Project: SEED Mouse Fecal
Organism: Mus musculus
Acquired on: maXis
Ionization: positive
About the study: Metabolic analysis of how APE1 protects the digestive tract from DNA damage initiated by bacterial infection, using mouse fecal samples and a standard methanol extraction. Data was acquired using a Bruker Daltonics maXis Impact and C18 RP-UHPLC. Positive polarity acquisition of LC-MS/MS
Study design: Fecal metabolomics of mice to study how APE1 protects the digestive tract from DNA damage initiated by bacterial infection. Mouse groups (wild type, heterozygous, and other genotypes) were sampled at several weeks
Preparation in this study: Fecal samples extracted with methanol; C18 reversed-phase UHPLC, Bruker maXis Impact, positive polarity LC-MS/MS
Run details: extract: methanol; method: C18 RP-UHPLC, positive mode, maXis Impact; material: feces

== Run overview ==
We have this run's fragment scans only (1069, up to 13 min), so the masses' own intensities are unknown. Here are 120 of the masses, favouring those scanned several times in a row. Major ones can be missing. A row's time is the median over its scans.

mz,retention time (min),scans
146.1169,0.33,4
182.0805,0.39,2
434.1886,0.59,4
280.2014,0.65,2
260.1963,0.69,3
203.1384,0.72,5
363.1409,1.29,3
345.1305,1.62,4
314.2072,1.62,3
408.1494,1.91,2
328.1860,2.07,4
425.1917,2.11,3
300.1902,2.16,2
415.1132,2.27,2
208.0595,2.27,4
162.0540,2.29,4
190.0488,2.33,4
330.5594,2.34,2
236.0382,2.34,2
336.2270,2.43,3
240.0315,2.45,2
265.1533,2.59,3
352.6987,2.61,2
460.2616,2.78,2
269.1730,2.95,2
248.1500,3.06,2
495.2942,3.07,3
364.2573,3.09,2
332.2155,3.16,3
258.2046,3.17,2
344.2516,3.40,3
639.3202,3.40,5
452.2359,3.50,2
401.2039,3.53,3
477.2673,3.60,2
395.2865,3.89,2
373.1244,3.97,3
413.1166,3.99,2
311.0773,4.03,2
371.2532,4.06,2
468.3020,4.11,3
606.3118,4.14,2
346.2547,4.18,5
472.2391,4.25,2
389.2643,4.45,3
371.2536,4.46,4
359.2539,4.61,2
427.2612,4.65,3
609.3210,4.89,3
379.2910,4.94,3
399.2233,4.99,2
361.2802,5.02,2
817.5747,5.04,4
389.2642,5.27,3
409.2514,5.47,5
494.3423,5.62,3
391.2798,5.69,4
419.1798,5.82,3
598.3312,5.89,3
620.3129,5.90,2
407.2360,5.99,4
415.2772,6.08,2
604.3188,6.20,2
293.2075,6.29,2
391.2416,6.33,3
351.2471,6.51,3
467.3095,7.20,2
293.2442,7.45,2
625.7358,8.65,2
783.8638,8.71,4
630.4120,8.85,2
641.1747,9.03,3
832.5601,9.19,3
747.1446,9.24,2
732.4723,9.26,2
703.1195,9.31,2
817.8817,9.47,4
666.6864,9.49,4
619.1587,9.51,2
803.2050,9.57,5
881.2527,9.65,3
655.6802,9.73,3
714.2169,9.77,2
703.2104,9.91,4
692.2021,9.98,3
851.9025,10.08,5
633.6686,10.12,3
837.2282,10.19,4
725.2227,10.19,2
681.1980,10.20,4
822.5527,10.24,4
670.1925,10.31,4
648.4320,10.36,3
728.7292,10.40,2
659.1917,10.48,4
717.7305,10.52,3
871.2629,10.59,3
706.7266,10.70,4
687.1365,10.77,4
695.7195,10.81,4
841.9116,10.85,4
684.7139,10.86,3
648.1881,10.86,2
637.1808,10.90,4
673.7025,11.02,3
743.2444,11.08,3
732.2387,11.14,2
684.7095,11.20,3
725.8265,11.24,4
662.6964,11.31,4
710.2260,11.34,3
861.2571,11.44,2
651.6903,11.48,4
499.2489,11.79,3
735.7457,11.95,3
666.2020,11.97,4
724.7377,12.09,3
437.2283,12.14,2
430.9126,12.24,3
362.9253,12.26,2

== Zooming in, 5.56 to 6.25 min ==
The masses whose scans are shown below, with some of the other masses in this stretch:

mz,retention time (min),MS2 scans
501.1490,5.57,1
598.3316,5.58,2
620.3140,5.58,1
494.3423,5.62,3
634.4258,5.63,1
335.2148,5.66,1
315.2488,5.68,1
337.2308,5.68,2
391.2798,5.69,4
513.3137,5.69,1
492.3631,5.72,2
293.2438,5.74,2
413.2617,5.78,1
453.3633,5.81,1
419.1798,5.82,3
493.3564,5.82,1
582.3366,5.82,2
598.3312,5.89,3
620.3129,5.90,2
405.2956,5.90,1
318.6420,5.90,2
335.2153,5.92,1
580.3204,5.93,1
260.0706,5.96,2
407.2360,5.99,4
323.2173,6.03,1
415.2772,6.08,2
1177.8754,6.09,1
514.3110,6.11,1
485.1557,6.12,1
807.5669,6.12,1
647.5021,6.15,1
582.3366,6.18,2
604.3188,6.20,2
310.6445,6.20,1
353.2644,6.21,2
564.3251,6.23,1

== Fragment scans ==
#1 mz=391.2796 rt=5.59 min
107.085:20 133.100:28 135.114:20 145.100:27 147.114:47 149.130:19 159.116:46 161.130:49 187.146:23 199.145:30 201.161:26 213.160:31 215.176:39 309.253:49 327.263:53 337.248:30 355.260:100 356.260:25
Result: Likely formula C24H38O4 ([M+H]+, ion C24H39O4+).
Peak assignments: 355.260 C24H35O2+; 337.248 C24H33O+; 327.263 C23H35O+; 309.253 C23H33+; 215.176 C16H23+; 213.160 C16H21+; 201.161 C15H21+; 199.145 C15H19+; 187.146 C14H19+; 161.130 C12H17+; 159.116 C12H15+; 149.130 C11H17+; 147.114 C11H15+; 145.100 C11H13+; 133.100 C10H13+; 107.085 C8H11+

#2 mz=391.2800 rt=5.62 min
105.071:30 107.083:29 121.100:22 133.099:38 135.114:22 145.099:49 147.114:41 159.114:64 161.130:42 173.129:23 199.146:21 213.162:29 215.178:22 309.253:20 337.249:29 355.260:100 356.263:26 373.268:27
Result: Likely formula C24H38O4 ([M+H]+, ion C24H39O4+). Likely class: Steroids and steroid derivatives. A better scan would help confirm this.
Peak assignments: 373.268 C24H37O3+; 355.260 C24H35O2+; 337.249 C24H33O+; 309.253 C23H33+; 215.178 C16H23+; 213.162 C16H21+; 199.146 C15H19+; 161.130 C12H17+; 159.114 C12H15+; 147.114 C11H15+; 145.099 C11H13+; 133.099 C10H13+; 121.100 C9H13+; 107.083 C8H11+; 105.071 C8H9+

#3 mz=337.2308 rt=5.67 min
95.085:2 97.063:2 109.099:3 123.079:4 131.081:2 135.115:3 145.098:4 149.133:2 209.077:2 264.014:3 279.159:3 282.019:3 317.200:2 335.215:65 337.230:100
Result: Best ion formula, uncertain: C18H34NaO4+. A better scan would help confirm this.

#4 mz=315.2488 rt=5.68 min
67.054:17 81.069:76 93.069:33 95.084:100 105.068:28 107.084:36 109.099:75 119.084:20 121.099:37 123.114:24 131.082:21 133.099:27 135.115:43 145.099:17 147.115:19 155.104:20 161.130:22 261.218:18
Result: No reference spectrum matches. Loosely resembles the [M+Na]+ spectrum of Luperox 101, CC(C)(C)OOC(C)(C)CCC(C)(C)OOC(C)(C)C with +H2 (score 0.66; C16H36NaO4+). No formula scored well. Low-mass fragments fit 67.054 C5H7+.

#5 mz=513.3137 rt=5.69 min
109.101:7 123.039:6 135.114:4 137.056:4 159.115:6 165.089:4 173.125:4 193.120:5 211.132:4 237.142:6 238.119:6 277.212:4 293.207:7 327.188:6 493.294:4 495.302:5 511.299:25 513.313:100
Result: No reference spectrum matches. Candidate ion formulas, none certain: C26H45N2O8+, score 0.32. Precursor loses H2O to 495.302.

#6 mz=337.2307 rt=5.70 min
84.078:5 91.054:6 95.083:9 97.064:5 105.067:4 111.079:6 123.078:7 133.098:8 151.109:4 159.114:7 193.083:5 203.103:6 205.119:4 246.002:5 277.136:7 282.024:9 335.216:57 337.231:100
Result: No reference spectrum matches. Candidate ion formulas, none certain: C19H33N2OS+, score 0.10. Low-mass fragments fit 91.054 C7H7+.

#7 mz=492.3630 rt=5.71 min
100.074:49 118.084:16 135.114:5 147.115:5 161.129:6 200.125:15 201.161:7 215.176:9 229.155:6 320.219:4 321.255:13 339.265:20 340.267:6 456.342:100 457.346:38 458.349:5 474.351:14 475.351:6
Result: Likely Val-DCA, CC(C)C(NC(=O)CCC(C)C1CCC2C3CCC4CC(O)CCC4(C)C3CC(O)C12C)C(=O)O or a close isomer (C29H49NO5, [M+H]+).
Peak assignments: 474.351 C29H48NO4+; 456.342 C29H46NO3+; 320.219 C19H30NO3+; 229.155 C16H21O+; 215.176 C16H23+; 201.161 C15H21+; 200.125 C10H18NO3+; 147.115 C11H15+; 135.114 C10H15+; 118.084 C5H12NO2+; 100.074 C5H10NO+

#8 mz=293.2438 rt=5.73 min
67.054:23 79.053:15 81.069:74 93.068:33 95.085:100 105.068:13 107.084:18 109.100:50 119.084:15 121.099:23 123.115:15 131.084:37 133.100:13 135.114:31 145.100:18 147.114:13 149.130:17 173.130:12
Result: Likely formula C19H32O2 ([M+H]+, ion C19H33O2+).
Peak assignments: 149.130 C11H17+; 145.100 C11H13+; 135.114 C10H15+; 133.100 C10H13+; 131.084 C10H11+; 123.115 C9H15+; 121.099 C9H13+; 119.084 C9H11+; 109.100 C8H13+; 107.084 C8H11+; 105.068 C8H9+; 95.085 C7H11+; 93.068 C7H9+; 81.069 C6H9+; 79.053 C6H7+; 67.054 C5H7+

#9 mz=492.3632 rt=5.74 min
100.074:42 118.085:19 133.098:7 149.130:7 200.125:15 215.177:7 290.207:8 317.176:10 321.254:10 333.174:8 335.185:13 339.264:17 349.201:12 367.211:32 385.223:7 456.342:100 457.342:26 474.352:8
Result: Likely formula C29H49NO5 ([M+H]+, ion C29H50NO5+). A better scan would help confirm this.
Peak assignments: 474.352 C29H48NO4+; 456.342 C29H46NO3+; 349.201 C20H29O5+; 335.185 C19H27O5+; 215.177 C16H23+; 200.125 C10H18NO3+; 149.130 C11H17+; 118.085 C5H12NO2+; 100.074 C5H10NO+

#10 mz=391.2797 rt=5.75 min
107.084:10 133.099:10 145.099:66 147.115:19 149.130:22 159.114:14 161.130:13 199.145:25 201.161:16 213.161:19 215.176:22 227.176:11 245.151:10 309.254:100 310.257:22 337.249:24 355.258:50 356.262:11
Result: Likely formula C24H38O4 ([M+H]+, ion C24H39O4+). A better scan would help confirm this.
Peak assignments: 355.258 C24H35O2+; 337.249 C24H33O+; 309.254 C23H33+; 245.151 C16H21O2+; 227.176 C17H23+; 215.176 C16H23+; 213.161 C16H21+; 201.161 C15H21+; 199.145 C15H19+; 161.130 C12H17+; 159.114 C12H15+; 149.130 C11H17+; 147.115 C11H15+; 145.099 C11H13+; 133.099 C10H13+; 107.084 C8H11+

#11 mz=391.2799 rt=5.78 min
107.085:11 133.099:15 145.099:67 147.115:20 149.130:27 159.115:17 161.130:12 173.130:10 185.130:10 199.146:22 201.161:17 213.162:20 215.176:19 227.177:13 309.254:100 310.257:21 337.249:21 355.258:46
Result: Tentatively 12-Ketolithocholic acid, CC(CCC(=O)O)C1CCC2C3CCC4CC(O)CCC4(C)C3CC(=O)C12C (C24H38O4, [M+H]+).
Peak assignments: 355.258 C24H35O2+; 337.249 C24H33O+; 309.254 C23H33+; 227.177 C17H23+; 215.176 C16H23+; 213.162 C16H21+; 201.161 C15H21+; 199.146 C15H19+; 185.130 C14H17+; 173.130 C13H17+; 161.130 C12H17+; 159.115 C12H15+; 149.130 C11H17+; 147.115 C11H15+; 145.099 C11H13+; 133.099 C10H13+; 107.085 C8H11+
Ranked candidates for C24H38O4 [M+H]+: 56% 12-Ketolithocholic acid, CC(CCC(=O)O)C1CCC2C3CCC4CC(O)CCC4(C)C3CC(=O)C12C; 5% CC(CC(O)C(=O)O)C1CCC2C3CCC4CCCCC4(C)C3CC(=O)C12C; 4% 7beta-Hydroxy-12-oxo-5beta-cholan-24-oic Acid, CC(CCC(=O)O)C1CCC2C3C(O)CC4CCCCC4(C)C3CC(=O)C12C; 35% not listed

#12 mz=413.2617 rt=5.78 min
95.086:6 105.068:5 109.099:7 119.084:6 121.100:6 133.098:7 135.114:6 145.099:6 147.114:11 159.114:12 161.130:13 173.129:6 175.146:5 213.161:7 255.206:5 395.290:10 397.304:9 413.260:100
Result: [M+Na]+ of C24H38O4; a weak lead is 12-Ketolithocholic acid, CC(CCC(=O)O)C1CCC2C3CCC4CC(O)CCC4(C)C3CC(=O)C12C or something close to it. A better scan would help confirm this.
Peak assignments: 413.260 C24H38NaO4+ (precursor); 121.100 C9H13+; 119.084 C9H11+; 95.086 C7H11+
Ranked candidates for C24H38O4 [M+Na]+: 21% 12-Ketolithocholic acid, CC(CCC(=O)O)C1CCC2C3CCC4CC(O)CCC4(C)C3CC(=O)C12C; 16% 7alpha-hydroxy-3-oxo-5beta-cholan-24-oate, CC(CCC(=O)O)C1CCC2C3C(O)CC4CC(=O)CCC4(C)C3CCC12C; 5% 6beta-Hydroxy-3-oxo-5beta-cholan-24-oic Acid, CC(CCC(=O)O)C1CCC2C3CC(O)C4CC(=O)CCC4(C)C3CCC12C; 3% COC(=O)CC(C)C1CCC2C3C(O)CC4CC(=O)CCC4(C)C3CCC12C; 3% 3beta-Hydroxy-11-oxo-5beta-cholan-24-oic Acid, CC(CCC(=O)O)C1CCC2C3CCC4CC(O)CCC4(C)C3C(=O)CC12C; 52% not listed

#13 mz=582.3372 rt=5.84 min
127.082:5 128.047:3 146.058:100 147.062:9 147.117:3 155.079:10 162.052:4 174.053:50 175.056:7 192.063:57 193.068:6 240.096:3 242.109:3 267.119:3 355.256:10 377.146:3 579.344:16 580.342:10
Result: Best ion formula, uncertain: C34H48NO7+.
Peak assignments: 192.063 C10H10NO3+; 174.053 C10H8NO2+; 162.052 C9H8NO2+; 146.058 C9H8NO+

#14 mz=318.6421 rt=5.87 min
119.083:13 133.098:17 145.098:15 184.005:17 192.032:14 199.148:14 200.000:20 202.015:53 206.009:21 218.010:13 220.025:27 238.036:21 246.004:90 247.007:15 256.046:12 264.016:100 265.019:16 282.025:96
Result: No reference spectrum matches. No formula scored well.

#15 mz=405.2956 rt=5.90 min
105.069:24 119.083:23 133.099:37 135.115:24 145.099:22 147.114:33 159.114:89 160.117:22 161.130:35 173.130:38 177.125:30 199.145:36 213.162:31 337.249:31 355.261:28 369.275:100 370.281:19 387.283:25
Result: Likely formula C25H40O4 ([M+H]+, ion C25H41O4+).
Peak assignments: 387.283 C25H39O3+; 369.275 C25H37O2+; 355.261 C24H35O2+; 337.249 C24H33O+; 213.162 C16H21+; 199.145 C15H19+; 177.125 C12H17O+; 173.130 C13H17+; 161.130 C12H17+; 159.114 C12H15+; 145.099 C11H13+; 135.115 C10H15+; 133.099 C10H13+; 119.083 C9H11+; 105.069 C8H9+
Ranked candidates for C25H40O4 [M+H]+: 24% COC(=O)CCC(C)C1CCC2C3C(=O)CC4CC(O)CCC4(C)C3CCC12C; 8% COC(=O)CCC(C)C1CCC2C3CC(=O)C4CC(O)CCC4(C)C3CCC12C; 68% not listed

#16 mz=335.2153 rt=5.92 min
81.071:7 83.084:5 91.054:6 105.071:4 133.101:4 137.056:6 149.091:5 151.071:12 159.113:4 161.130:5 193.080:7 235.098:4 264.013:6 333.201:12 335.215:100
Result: Best ion formula, uncertain: C18H32NaO4+. A better scan would help confirm this.
Peak assignments: 335.215 C18H32NaO4+ (precursor); 151.071 C7H12NaO2+; 149.091 C8H14NaO+; 137.056 C6H10NaO2+; 133.101 C10H13+; 91.054 C7H7+; 83.084 C6H11+; 81.071 C6H9+

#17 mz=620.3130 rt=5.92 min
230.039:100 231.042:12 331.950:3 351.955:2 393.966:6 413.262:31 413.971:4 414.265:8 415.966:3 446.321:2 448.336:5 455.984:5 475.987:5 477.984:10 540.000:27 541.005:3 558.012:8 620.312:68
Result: Best ion formula, uncertain: C25H50NO16+. This spectrum alone may not be enough to confirm it.

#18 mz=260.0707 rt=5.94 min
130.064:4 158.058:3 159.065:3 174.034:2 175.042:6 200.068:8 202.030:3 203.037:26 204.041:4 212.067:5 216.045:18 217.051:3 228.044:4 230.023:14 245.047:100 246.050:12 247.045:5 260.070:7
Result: Likely formula C14H13NO2S ([M+H]+, ion C14H14NO2S+).
Peak assignments: 260.070 C14H14NO2S+ (precursor); 230.023 C12H8NO2S+; 216.045 C12H10NOS+; 212.067 C13H10NO2+; 200.068 C12H10NO2+

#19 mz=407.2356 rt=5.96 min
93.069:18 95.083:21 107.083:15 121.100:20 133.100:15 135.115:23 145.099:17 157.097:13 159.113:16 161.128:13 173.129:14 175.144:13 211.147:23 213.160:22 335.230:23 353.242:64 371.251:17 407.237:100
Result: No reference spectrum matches. No formula scored well.

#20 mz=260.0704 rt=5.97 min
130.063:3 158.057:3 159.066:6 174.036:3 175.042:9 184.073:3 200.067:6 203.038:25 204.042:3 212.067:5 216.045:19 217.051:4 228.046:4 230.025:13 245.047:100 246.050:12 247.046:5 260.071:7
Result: Likely formula C14H13NO2S ([M+H]+, ion C14H14NO2S+).
Peak assignments: 260.071 C14H14NO2S+ (precursor); 230.025 C12H8NO2S+; 228.046 C13H10NOS+; 216.045 C12H10NOS+; 212.067 C13H10NO2+; 200.067 C12H10NO2+

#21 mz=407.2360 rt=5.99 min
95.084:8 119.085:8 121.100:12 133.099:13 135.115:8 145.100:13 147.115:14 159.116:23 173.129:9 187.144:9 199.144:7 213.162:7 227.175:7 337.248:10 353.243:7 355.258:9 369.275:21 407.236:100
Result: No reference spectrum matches. No formula scored well. Low-mass fragments fit 119.085 C9H11+.

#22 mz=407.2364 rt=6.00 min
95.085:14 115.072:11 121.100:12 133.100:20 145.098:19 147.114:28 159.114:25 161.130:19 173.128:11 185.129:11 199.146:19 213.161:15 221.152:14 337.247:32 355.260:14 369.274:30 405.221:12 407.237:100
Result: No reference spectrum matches. No formula scored well.

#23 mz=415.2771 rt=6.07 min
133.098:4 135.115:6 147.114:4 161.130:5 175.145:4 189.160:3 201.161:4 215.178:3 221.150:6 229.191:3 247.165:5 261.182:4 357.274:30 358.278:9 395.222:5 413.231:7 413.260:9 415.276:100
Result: ChenoDeoxyCholic acid, CC(CCC(=O)O)C1CCC2C3C(O)CC4CC(O)CCC4(C)C3CCC12C or a close isomer (C24H40O4, [M+Na]+). Likely class: Steroids and steroid derivatives.

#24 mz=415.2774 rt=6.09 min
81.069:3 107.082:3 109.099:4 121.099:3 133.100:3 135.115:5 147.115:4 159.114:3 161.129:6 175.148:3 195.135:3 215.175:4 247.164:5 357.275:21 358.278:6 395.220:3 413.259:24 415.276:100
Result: Best ion formula, uncertain: C24H40NaO4+. A better scan would help confirm this.
Peak assignments: 415.276 C24H40NaO4+ (precursor); 247.164 C14H24NaO2+; 175.148 C13H19+; 133.100 C10H13+; 81.069 C6H9+
Ranked candidates for C24H40O4 [M+Na]+: 23% ChenoDeoxyCholic acid, CC(CCC(=O)O)C1CCC2C3C(O)CC4CC(O)CCC4(C)C3CCC12C; 5% Deoxycholic acid, CC(CCC(=O)O)C1CCC2C3CCC4CC(O)CCC4(C)C3CC(O)C12C; 3% COC(=O)CC(C)C1CCC2C3C(O)CC4CC(O)CCC4(C)C3CCC12C; 3% Hyodeoxycholic acid, CC(CCC(=O)O)C1CCC2C3CC(O)C4CC(O)CCC4(C)C3CCC12C; 66% not listed

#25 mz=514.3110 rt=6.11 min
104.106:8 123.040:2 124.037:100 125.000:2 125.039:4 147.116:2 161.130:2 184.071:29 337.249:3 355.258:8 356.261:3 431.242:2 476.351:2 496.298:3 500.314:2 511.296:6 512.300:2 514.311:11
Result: Likely formula C30H43NO6 ([M+H]+, ion C30H44NO6+).
Peak assignments: 514.311 C30H44NO6+ (precursor); 355.258 C24H35O2+; 124.037 C6H6NO2+; 104.106 C5H14NO+
Ranked candidates for C30H43NO6 [M+H]+: 40% CC(CCC(=O)O)C1CCC2C3C(O)CC4CC(OC(=O)c5ccncc5)CCC4(C)C3CC(O)C12C; 6% CC(CCC(=O)O)C1CCC2C3C(O)CC4CC(OC(=O)c5cccnc5)CCC4(C)C3CC(O)C12C (in silico); 54% not listed

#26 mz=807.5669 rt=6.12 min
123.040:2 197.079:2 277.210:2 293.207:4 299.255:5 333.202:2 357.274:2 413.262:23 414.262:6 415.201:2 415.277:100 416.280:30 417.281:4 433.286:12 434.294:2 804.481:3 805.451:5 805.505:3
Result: Elutes with scan 23, and the two masses fit one molecule, C24H40O4, as [M+Na]+ there and [2M+Na]+ here. So this ion is probably C48H80NaO8+.
Peak assignments: 415.277 C24H40NaO4+; 299.255 C18H35O3+

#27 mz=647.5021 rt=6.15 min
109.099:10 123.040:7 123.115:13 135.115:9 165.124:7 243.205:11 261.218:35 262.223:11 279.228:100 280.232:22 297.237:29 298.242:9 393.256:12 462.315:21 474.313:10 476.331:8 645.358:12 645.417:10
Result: Best ion formula, uncertain: C36H71O9+. A better scan would help confirm this.
Peak assignments: 279.228 C18H31O2+; 261.218 C18H29O+; 135.115 C10H15+; 123.115 C9H15+; 109.099 C8H13+

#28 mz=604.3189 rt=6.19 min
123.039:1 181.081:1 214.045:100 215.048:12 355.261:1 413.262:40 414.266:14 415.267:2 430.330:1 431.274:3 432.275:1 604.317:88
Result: Best ion formula, uncertain: C34H47NNaO7+.
Peak assignments: 604.317 C34H47NNaO7+ (precursor); 214.045 C10H9NNaO3+
Ranked candidates for C34H47NO7 [M+Na]+: 23% CC(CCC(=O)O)C1CCC2C3C(O)CC4CC(OC(=O)CC5C(=O)Nc6ccccc65)CCC4(C)C3CC(O)C12C (in silico); 77% not listed

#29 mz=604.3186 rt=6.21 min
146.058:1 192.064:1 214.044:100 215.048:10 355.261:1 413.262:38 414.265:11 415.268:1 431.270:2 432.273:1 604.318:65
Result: Best ion formula, uncertain: C34H47NNaO7+.
Peak assignments: 604.318 C34H47NNaO7+ (precursor); 214.044 C10H9NNaO3+
Ranked candidates for C34H47NO7 [M+Na]+: 23% CC(CCC(=O)O)C1CCC2C3C(O)CC4CC(OC(=O)CC5C(=O)Nc6ccccc65)CCC4(C)C3CC(O)C12C (in silico); 77% not listed

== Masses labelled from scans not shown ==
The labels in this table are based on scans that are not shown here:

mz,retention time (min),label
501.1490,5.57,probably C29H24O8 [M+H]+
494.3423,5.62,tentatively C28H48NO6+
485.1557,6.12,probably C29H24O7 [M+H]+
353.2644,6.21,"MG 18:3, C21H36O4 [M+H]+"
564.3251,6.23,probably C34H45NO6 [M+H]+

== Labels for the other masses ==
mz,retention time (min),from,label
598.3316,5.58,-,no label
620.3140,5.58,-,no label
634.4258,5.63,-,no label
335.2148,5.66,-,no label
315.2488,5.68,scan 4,no label
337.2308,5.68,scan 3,tentatively C18H34NaO4+
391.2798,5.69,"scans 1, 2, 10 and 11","tentatively 12-Ketolithocholic acid, C24H38O4 [M+H]+"
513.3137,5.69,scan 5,no label
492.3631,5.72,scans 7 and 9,"likely Val-DCA or an isomer, C29H49NO5 [M+H]+"
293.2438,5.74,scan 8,probably C19H32O2 [M+H]+
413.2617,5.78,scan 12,"tentatively 12-Ketolithocholic acid or an isomer, C24H38O4 [M+Na]+"
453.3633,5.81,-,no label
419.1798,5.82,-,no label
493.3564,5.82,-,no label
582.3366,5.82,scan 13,tentatively C34H48NO7+
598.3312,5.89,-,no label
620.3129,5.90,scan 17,tentatively C25H50NO16+
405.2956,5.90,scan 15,probably C25H40O4 [M+H]+
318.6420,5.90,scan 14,no label
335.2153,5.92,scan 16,tentatively C18H32NaO4+
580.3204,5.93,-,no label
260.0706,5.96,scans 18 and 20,probably C14H13NO2S [M+H]+
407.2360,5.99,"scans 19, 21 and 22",no label
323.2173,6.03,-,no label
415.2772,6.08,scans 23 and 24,"ChenoDeoxyCholic acid or an isomer, C24H40O4 [M+Na]+"
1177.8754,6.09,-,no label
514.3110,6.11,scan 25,probably C30H43NO6 [M+H]+
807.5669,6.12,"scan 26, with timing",probably [2M+Na]+ of the molecule that gives 415.2772 (ChenoDeoxyCholic acid or an isomer)
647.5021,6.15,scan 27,tentatively C36H71O9+
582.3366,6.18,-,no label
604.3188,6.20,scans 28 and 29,tentatively C34H47NNaO7+
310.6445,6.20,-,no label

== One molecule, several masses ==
- At 6.08 min, 2 masses probably come from one molecule, ChenoDeoxyCholic acid or an isomer (C24H40O4): 415.2772 [M+Na]+ and 807.5669 [2M+Na]+.